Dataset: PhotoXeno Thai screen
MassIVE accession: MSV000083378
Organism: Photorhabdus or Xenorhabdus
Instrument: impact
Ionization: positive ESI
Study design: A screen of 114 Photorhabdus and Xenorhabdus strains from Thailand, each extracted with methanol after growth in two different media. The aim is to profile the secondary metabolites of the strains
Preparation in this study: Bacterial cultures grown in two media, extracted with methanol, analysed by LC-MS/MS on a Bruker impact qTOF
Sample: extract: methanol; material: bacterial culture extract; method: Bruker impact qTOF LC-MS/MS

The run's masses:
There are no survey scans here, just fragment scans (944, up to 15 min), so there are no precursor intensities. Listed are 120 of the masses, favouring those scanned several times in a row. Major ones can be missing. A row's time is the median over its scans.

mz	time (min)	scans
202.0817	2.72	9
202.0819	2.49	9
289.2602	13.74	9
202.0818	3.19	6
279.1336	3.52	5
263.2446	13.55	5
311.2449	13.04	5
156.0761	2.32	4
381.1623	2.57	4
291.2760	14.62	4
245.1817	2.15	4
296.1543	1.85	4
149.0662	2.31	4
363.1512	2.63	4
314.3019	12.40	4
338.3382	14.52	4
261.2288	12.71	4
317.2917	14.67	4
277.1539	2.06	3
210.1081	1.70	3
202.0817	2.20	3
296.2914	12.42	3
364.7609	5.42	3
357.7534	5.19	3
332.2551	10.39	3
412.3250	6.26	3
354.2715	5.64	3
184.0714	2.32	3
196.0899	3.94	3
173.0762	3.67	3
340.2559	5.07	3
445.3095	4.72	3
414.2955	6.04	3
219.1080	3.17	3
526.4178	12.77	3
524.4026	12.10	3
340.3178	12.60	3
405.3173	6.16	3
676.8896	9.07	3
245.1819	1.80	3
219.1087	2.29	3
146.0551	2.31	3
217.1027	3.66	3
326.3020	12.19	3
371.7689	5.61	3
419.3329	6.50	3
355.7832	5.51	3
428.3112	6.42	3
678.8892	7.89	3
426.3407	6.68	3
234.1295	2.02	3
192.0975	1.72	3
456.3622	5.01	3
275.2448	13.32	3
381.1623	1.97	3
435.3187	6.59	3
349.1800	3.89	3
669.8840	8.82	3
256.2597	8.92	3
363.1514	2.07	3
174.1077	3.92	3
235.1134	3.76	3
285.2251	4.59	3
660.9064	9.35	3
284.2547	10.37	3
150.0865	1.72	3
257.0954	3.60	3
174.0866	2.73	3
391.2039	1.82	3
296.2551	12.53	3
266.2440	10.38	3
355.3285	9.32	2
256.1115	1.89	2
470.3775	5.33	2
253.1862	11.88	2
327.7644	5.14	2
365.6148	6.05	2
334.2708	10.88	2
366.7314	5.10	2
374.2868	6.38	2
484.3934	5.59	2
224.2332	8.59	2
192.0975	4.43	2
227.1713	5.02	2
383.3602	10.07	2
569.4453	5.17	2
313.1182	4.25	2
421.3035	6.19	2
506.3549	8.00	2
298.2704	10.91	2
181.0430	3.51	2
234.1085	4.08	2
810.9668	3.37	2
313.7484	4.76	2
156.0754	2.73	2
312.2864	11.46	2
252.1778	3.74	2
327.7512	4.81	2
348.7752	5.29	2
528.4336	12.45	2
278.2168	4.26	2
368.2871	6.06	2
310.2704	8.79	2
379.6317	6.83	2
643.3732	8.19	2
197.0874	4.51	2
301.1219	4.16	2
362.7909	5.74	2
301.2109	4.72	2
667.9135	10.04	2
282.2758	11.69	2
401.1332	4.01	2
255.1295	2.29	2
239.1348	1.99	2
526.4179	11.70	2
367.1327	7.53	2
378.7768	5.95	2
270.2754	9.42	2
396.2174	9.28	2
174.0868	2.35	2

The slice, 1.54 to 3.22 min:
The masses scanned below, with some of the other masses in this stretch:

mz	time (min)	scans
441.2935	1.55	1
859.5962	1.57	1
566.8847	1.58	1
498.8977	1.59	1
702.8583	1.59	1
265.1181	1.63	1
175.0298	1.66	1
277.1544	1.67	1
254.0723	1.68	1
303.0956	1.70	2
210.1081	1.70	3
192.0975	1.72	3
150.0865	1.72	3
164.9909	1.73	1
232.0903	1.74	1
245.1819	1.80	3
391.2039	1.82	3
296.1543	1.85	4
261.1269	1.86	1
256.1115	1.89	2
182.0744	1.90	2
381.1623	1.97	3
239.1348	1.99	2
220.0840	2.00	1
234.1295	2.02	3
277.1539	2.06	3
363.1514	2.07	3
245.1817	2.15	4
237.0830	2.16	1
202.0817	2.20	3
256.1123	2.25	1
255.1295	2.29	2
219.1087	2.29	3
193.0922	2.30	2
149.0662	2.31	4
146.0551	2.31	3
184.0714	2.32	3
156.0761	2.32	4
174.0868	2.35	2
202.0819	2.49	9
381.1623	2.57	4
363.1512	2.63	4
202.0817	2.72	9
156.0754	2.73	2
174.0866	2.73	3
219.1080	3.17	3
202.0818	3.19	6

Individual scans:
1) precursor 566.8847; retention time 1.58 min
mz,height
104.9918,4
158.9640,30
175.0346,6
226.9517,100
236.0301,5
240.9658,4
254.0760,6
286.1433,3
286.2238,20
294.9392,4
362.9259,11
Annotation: Reads as salt cluster ion. This scan alone may not settle the call. Estimated probability 0.54.

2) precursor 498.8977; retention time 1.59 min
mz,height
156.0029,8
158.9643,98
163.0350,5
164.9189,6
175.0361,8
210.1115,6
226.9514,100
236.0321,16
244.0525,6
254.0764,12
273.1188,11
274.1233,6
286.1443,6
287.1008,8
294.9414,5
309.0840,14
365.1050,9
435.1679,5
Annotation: Reads as salt cluster ion. This scan alone may not settle the call. Estimated probability 0.74.

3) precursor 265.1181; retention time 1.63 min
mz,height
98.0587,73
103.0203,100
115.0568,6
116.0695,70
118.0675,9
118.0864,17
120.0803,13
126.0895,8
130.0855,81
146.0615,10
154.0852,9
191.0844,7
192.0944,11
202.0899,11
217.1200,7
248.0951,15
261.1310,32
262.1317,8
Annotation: Ion C10H21N2O4S+, likely [M+H]+ of C10H20N2O4S; structure open. This scan alone may not settle the call. Estimated probability 0.73.
Annotated peaks: m/z 248.0951 C10H18NO4S+ (loss of NH3) | m/z 202.0899 C9H16NO2S+ (loss of CH5NO2) | m/z 191.0844 C7H15N2O2S+ (loss of C3H6O2) | m/z 154.0852 C8H12NO2+ | m/z 146.0615 C6H12NOS+ | m/z 130.0855 C6H12NO2+ | m/z 126.0895 C7H12NO+ | m/z 120.0803 C8H10N+ | m/z 118.0864 C5H12NO2+ | m/z 118.0675 C5H12NS+ | m/z 116.0695 C5H10NO2+ | m/z 115.0568 C6H11S+ | m/z 103.0203 C4H7OS+ | m/z 98.0587 C5H8NO+

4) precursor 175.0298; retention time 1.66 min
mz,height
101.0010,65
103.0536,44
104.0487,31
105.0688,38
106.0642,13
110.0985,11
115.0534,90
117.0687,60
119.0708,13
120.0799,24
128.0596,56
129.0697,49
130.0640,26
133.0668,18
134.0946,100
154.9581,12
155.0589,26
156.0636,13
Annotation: Unknown.

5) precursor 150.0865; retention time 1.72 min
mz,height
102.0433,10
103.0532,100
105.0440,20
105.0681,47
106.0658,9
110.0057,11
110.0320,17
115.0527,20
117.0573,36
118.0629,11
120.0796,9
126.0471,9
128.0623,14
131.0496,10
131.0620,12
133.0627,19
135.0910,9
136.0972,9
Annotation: Unknown.

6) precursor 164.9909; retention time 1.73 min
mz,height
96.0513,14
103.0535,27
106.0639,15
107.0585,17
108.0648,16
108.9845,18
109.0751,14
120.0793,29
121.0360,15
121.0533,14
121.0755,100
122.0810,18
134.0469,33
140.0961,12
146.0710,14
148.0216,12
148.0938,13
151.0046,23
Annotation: Not annotated.

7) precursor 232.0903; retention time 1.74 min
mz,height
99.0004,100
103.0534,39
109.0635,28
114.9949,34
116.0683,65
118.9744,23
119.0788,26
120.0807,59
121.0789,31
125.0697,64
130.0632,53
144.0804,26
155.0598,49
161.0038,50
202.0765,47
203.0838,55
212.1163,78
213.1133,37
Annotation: Best ion formula, uncertain: C11H15NNaO3+. Another ion of the same compound would help confirm this. Some main peaks are unassigned, so the spectrum may be mixed.

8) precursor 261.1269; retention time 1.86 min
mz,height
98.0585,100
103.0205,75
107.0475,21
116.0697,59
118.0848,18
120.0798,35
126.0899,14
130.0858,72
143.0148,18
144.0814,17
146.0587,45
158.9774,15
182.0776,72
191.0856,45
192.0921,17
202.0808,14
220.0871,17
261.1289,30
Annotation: Low-mass fragments fit 118.0848 C5H12NO2+, 116.0697 C5H10NO2+.

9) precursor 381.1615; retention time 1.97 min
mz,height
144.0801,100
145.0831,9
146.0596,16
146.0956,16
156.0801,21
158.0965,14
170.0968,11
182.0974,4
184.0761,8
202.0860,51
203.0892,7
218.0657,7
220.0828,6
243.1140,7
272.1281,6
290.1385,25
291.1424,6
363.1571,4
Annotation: Ion C18H25N2O7+, likely [M+H]+ of C18H24N2O7; structure open. Estimated probability 0.90.
Annotated peaks: m/z 363.1571 C18H23N2O6+ (loss of H2O) | m/z 290.1385 C16H20NO4+ (loss of C2H5NO3) | m/z 272.1281 C16H18NO3+ | m/z 243.1140 C14H15N2O2+ | m/z 218.0657 C8H12NO6+ | m/z 202.0860 C12H12NO2+ | m/z 184.0761 C12H10NO+ | m/z 170.0968 C12H12N+ | m/z 158.0965 C11H12N+ | m/z 156.0801 C11H10N+ | m/z 146.0956 C10H12N+ | m/z 146.0596 C9H8NO+ | m/z 144.0801 C10H10N+

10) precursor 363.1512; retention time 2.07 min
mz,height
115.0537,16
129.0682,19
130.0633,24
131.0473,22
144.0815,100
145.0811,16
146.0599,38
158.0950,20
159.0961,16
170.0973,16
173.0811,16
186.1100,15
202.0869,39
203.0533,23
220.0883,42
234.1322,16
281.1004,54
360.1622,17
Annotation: Best ion formula, uncertain: C18H23N2O6+. Another ion of the same compound would help confirm this. Estimated probability 0.82.
Annotated peaks: m/z 281.1004 C14H17O6+ (loss of C4H6N2) | m/z 203.0533 C8H11O6+ | m/z 202.0869 C12H12NO2+ | m/z 186.1100 C9H16NO3+ | m/z 173.0811 C8H13O4+ | m/z 170.0973 C12H12N+ | m/z 158.0950 C11H12N+ | m/z 146.0599 C9H8NO+ | m/z 144.0815 C10H10N+ | m/z 131.0473 C9H7O+ | m/z 130.0633 C9H8N+ | m/z 129.0682 C10H9+ | m/z 115.0537 C9H7+

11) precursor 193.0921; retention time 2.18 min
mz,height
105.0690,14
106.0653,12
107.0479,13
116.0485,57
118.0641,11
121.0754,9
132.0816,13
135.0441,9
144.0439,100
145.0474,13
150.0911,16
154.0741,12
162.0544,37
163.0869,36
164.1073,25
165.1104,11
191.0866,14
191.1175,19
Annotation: No annotation.

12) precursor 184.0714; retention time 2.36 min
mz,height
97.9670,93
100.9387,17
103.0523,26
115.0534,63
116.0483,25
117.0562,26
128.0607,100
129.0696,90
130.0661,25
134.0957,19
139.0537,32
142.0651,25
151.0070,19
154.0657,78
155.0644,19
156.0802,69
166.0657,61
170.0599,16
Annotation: Unassigned.

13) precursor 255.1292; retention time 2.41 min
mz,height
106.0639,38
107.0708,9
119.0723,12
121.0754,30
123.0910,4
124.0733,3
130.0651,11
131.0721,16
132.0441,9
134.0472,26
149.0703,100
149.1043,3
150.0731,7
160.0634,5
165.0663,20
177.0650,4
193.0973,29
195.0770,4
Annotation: Ranked ion formulas (unconfirmed): C12H19N2O4+, score 0.11.

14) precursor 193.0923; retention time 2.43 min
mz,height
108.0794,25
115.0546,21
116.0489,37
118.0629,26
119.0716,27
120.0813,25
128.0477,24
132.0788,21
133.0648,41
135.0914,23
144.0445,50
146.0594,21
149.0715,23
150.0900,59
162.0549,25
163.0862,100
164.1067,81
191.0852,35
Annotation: Not annotated.

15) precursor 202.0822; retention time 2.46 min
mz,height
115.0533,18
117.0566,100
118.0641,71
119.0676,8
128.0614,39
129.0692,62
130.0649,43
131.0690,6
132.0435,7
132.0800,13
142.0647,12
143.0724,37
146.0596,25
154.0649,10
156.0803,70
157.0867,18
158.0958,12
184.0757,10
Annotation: Ion C12H12NO2+, likely [M+H]+ of C12H11NO2; structure open. Estimated probability 0.80.
Annotated peaks: m/z 184.0757 C12H10NO+ (loss of H2O) | m/z 158.0958 C11H12N+ (loss of CO2) | m/z 156.0803 C11H10N+ (loss of CH2O2) | m/z 154.0649 C11H8N+ (loss of CH4O2) | m/z 146.0596 C9H8NO+ (loss of C3H4O) | m/z 142.0647 C10H8N+ (loss of C2H4O2) | m/z 132.0800 C9H10N+ (loss of C3H2O2) | m/z 132.0435 C8H6NO+ (loss of C4H6O) | m/z 130.0649 C9H8N+ (loss of C3H4O2) | m/z 129.0692 C10H9+ (loss of C2H3NO2) | m/z 118.0641 C8H8N+ (loss of C4H4O2) | m/z 115.0533 C9H7+ (loss of C3H5NO2)

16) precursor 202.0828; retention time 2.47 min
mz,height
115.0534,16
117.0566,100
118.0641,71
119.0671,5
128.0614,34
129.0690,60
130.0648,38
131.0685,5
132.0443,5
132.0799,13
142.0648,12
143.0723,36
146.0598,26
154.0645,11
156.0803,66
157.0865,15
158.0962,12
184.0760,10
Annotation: Ion C12H12NO2+, likely [M+H]+ of C12H11NO2; structure open. Estimated probability 0.80.
Annotated peaks: m/z 184.0760 C12H10NO+ (loss of H2O) | m/z 158.0962 C11H12N+ (loss of CO2) | m/z 156.0803 C11H10N+ (loss of CH2O2) | m/z 154.0645 C11H8N+ (loss of CH4O2) | m/z 146.0598 C9H8NO+ (loss of C3H4O) | m/z 142.0648 C10H8N+ (loss of C2H4O2) | m/z 132.0799 C9H10N+ (loss of C3H2O2) | m/z 132.0443 C8H6NO+ (loss of C4H6O) | m/z 130.0648 C9H8N+ (loss of C3H4O2) | m/z 129.0690 C10H9+ (loss of C2H3NO2) | m/z 118.0641 C8H8N+ (loss of C4H4O2) | m/z 115.0534 C9H7+ (loss of C3H5NO2)

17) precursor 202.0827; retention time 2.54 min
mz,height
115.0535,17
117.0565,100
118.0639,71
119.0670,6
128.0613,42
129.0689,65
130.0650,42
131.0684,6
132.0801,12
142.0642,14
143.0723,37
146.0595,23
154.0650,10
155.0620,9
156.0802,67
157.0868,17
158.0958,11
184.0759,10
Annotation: Ion C12H12NO2+, likely [M+H]+ of C12H11NO2; structure open. Estimated probability 0.80.
Annotated peaks: m/z 184.0759 C12H10NO+ (loss of H2O) | m/z 158.0958 C11H12N+ (loss of CO2) | m/z 156.0802 C11H10N+ (loss of CH2O2) | m/z 154.0650 C11H8N+ (loss of CH4O2) | m/z 146.0595 C9H8NO+ (loss of C3H4O) | m/z 142.0642 C10H8N+ (loss of C2H4O2) | m/z 132.0801 C9H10N+ (loss of C3H2O2) | m/z 130.0650 C9H8N+ (loss of C3H4O2) | m/z 129.0689 C10H9+ (loss of C2H3NO2) | m/z 118.0639 C8H8N+ (loss of C4H4O2) | m/z 115.0535 C9H7+ (loss of C3H5NO2)

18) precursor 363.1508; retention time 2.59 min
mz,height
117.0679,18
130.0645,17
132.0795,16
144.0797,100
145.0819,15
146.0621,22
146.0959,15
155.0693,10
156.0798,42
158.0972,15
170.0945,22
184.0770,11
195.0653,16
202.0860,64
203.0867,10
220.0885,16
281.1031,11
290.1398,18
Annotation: Ion C18H23N2O6+, likely [M+H]+ of C18H22N2O6; structure open. This scan alone may not settle the call. Estimated probability 0.73.
Annotated peaks: m/z 290.1398 C16H20NO4+ (loss of C2H3NO2) | m/z 202.0860 C12H12NO2+ | m/z 195.0653 C10H11O4+ | m/z 170.0945 C12H12N+ | m/z 158.0972 C11H12N+ | m/z 156.0798 C11H10N+ | m/z 155.0693 C8H11O3+ | m/z 146.0959 C10H12N+ | m/z 144.0797 C10H10N+ | m/z 132.0795 C9H10N+ | m/z 130.0645 C9H8N+ | m/z 117.0679 C9H9+

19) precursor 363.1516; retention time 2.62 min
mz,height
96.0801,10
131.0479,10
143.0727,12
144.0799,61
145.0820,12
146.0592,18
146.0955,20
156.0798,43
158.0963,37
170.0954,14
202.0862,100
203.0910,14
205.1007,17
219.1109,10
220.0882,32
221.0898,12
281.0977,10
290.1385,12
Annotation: Ion C18H23N2O6+, likely [M+H]+ of C18H22N2O6; structure open. Estimated probability 0.79.
Annotated peaks: m/z 290.1385 C16H20NO4+ (loss of C2H3NO2) | m/z 281.0977 C14H17O6+ (loss of C4H6N2) | m/z 219.1109 C12H15N2O2+ | m/z 205.1007 C16H13+ | m/z 202.0862 C12H12NO2+ | m/z 170.0954 C12H12N+ | m/z 158.0963 C11H12N+ | m/z 156.0798 C11H10N+ | m/z 146.0955 C10H12N+ | m/z 146.0592 C9H8NO+ | m/z 144.0799 C10H10N+ | m/z 131.0479 C9H7O+ | m/z 96.0801 C6H10N+

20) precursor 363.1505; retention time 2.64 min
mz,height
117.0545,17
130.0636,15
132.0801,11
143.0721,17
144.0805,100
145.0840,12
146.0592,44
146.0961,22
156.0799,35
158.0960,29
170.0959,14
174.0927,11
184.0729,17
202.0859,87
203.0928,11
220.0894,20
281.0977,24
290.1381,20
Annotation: Best ion formula, uncertain: C18H23N2O6+. Estimated probability 0.63.
Annotated peaks: m/z 290.1381 C16H20NO4+ (loss of C2H3NO2) | m/z 281.0977 C14H17O6+ (loss of C4H6N2) | m/z 202.0859 C12H12NO2+ | m/z 170.0959 C12H12N+ | m/z 158.0960 C11H12N+ | m/z 156.0799 C11H10N+ | m/z 146.0961 C10H12N+ | m/z 146.0592 C9H8NO+ | m/z 144.0805 C10H10N+ | m/z 132.0801 C9H10N+ | m/z 130.0636 C9H8N+ | m/z 117.0545 C5H9O3+

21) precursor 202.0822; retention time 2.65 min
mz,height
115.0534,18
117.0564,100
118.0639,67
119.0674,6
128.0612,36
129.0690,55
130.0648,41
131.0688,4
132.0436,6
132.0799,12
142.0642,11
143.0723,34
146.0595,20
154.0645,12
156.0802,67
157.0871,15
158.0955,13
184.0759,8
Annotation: Ion C12H12NO2+, likely [M+H]+ of C12H11NO2; structure open. Estimated probability 0.80.
Annotated peaks: m/z 184.0759 C12H10NO+ (loss of H2O) | m/z 158.0955 C11H12N+ (loss of CO2) | m/z 156.0802 C11H10N+ (loss of CH2O2) | m/z 154.0645 C11H8N+ (loss of CH4O2) | m/z 146.0595 C9H8NO+ (loss of C3H4O) | m/z 142.0642 C10H8N+ (loss of C2H4O2) | m/z 132.0799 C9H10N+ (loss of C3H2O2) | m/z 132.0436 C8H6NO+ (loss of C4H6O) | m/z 130.0648 C9H8N+ (loss of C3H4O2) | m/z 129.0690 C10H9+ (loss of C2H3NO2) | m/z 118.0639 C8H8N+ (loss of C4H4O2) | m/z 115.0534 C9H7+ (loss of C3H5NO2)

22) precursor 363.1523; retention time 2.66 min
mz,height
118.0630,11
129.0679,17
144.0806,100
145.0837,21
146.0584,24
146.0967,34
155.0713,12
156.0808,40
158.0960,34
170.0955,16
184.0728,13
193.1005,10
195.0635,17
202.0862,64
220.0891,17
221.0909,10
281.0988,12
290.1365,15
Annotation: Ion C18H23N2O6+, likely [M+H]+ of C18H22N2O6; structure open. This scan alone may not settle the call. Estimated probability 0.73.
Annotated peaks: m/z 290.1365 C16H20NO4+ (loss of C2H3NO2) | m/z 281.0988 C14H17O6+ (loss of C4H6N2) | m/z 221.0909 C11H13N2O3+ | m/z 202.0862 C12H12NO2+ | m/z 195.0635 C10H11O4+ | m/z 193.1005 C15H13+ | m/z 170.0955 C12H12N+ | m/z 158.0960 C11H12N+ | m/z 156.0808 C11H10N+ | m/z 146.0967 C10H12N+ | m/z 146.0584 C9H8NO+ | m/z 144.0806 C10H10N+ | m/z 129.0679 C10H9+ | m/z 118.0630 C8H8N+

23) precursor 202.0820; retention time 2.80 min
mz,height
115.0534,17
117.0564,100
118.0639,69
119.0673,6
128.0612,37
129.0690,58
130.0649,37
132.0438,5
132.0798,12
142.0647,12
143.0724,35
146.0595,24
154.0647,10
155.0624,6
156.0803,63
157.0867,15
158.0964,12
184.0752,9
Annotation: Ion C12H12NO2+, likely [M+H]+ of C12H11NO2; structure open. Estimated probability 0.80.
Annotated peaks: m/z 184.0752 C12H10NO+ (loss of H2O) | m/z 158.0964 C11H12N+ (loss of CO2) | m/z 156.0803 C11H10N+ (loss of CH2O2) | m/z 154.0647 C11H8N+ (loss of CH4O2) | m/z 146.0595 C9H8NO+ (loss of C3H4O) | m/z 142.0647 C10H8N+ (loss of C2H4O2) | m/z 132.0798 C9H10N+ (loss of C3H2O2) | m/z 132.0438 C8H6NO+ (loss of C4H6O) | m/z 130.0649 C9H8N+ (loss of C3H4O2) | m/z 129.0690 C10H9+ (loss of C2H3NO2) | m/z 118.0639 C8H8N+ (loss of C4H4O2) | m/z 115.0534 C9H7+ (loss of C3H5NO2)

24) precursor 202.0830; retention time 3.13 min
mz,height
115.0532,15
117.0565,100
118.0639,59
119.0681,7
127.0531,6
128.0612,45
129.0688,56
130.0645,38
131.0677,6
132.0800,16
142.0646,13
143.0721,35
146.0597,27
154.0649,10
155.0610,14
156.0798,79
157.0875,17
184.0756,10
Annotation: Ion C12H12NO2+, likely [M+H]+ of C12H11NO2; structure open. Estimated probability 0.80.
Annotated peaks: m/z 184.0756 C12H10NO+ (loss of H2O) | m/z 156.0798 C11H10N+ (loss of CH2O2) | m/z 154.0649 C11H8N+ (loss of CH4O2) | m/z 146.0597 C9H8NO+ (loss of C3H4O) | m/z 142.0646 C10H8N+ (loss of C2H4O2) | m/z 132.0800 C9H10N+ (loss of C3H2O2) | m/z 130.0645 C9H8N+ (loss of C3H4O2) | m/z 129.0688 C10H9+ (loss of C2H3NO2) | m/z 127.0531 C10H7+ (loss of C2H5NO2) | m/z 118.0639 C8H8N+ (loss of C4H4O2) | m/z 115.0532 C9H7+ (loss of C3H5NO2)

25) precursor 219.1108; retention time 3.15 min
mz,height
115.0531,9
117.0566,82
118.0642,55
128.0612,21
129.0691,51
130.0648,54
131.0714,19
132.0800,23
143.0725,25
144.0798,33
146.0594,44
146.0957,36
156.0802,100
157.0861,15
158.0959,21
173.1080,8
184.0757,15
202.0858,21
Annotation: Elutes with scan 24, and together they fit one molecule, C12H11NO2, as [M+H]+ there and [M+NH4]+ here. So this ion is probably C12H15N2O2+.
Annotated peaks: m/z 202.0858 C12H12NO2+ (loss of NH3) | m/z 184.0757 C12H10NO+ (loss of H2O + NH3) | m/z 173.1080 C11H13N2+ (loss of CH2O2) | m/z 158.0959 C11H12N+ (loss of CH3NO2) | m/z 156.0802 C11H10N+ (loss of CH5NO2) | m/z 146.0957 C10H12N+ (loss of C2H3NO2) | m/z 146.0594 C9H8NO+ (loss of C3H7NO) | m/z 144.0798 C10H10N+ (loss of C2H5NO2) | m/z 132.0800 C9H10N+ (loss of C3H5NO2) | m/z 130.0648 C9H8N+ (loss of C3H7NO2) | m/z 129.0691 C10H9+ (loss of C2H6N2O2) | m/z 118.0642 C8H8N+ | m/z 115.0531 C9H7+

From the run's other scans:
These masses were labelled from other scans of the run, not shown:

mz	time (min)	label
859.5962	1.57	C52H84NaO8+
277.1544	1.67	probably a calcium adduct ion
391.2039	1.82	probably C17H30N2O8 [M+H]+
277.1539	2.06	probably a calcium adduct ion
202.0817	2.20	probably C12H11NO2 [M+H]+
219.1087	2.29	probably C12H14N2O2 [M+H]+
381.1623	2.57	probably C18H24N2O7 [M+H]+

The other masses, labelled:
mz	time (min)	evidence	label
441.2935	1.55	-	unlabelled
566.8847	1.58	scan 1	probably a salt cluster ion
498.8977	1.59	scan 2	probably a salt cluster ion
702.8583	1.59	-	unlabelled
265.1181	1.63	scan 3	probably C10H20N2O4S [M+H]+
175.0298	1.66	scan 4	unlabelled
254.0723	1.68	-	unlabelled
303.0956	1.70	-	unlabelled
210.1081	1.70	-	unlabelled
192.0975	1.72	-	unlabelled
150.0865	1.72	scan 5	unlabelled
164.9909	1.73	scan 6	unlabelled
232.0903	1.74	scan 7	tentatively C11H15NNaO3+ (the spectrum may be mixed)
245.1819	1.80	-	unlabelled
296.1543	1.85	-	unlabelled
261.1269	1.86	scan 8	unlabelled
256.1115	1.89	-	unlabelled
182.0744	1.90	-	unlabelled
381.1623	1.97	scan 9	probably C18H24N2O7 [M+H]+
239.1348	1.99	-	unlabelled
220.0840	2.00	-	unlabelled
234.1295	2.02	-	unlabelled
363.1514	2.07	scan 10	tentatively C18H23N2O6+
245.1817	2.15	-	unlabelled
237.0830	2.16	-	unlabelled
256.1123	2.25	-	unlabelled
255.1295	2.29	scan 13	unlabelled
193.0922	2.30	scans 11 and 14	unlabelled
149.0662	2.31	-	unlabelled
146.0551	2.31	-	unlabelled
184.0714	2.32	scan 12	unlabelled
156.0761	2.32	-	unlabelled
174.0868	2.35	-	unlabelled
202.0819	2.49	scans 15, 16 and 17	probably C12H11NO2 [M+H]+
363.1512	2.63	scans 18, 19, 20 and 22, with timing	probably [M+H-H2O]+ of the molecule that gives 381.1623 (C18H24N2O7)
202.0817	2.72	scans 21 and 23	probably C12H11NO2 [M+H]+
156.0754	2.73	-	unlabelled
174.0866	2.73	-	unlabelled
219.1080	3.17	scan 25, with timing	probably [M+NH4]+ of the molecule that gives 202.0818 (C12H11NO2)
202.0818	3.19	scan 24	probably C12H11NO2 [M+H]+

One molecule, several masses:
- At 2.57 min, 2 masses probably come from one molecule, C18H24N2O7: 381.1623 [M+H]+ and 363.1512 [M+H-H2O]+.
- At 3.19 min, 2 masses probably come from one molecule, C12H11NO2: 202.0818 [M+H]+ and 219.1080 [M+NH4]+.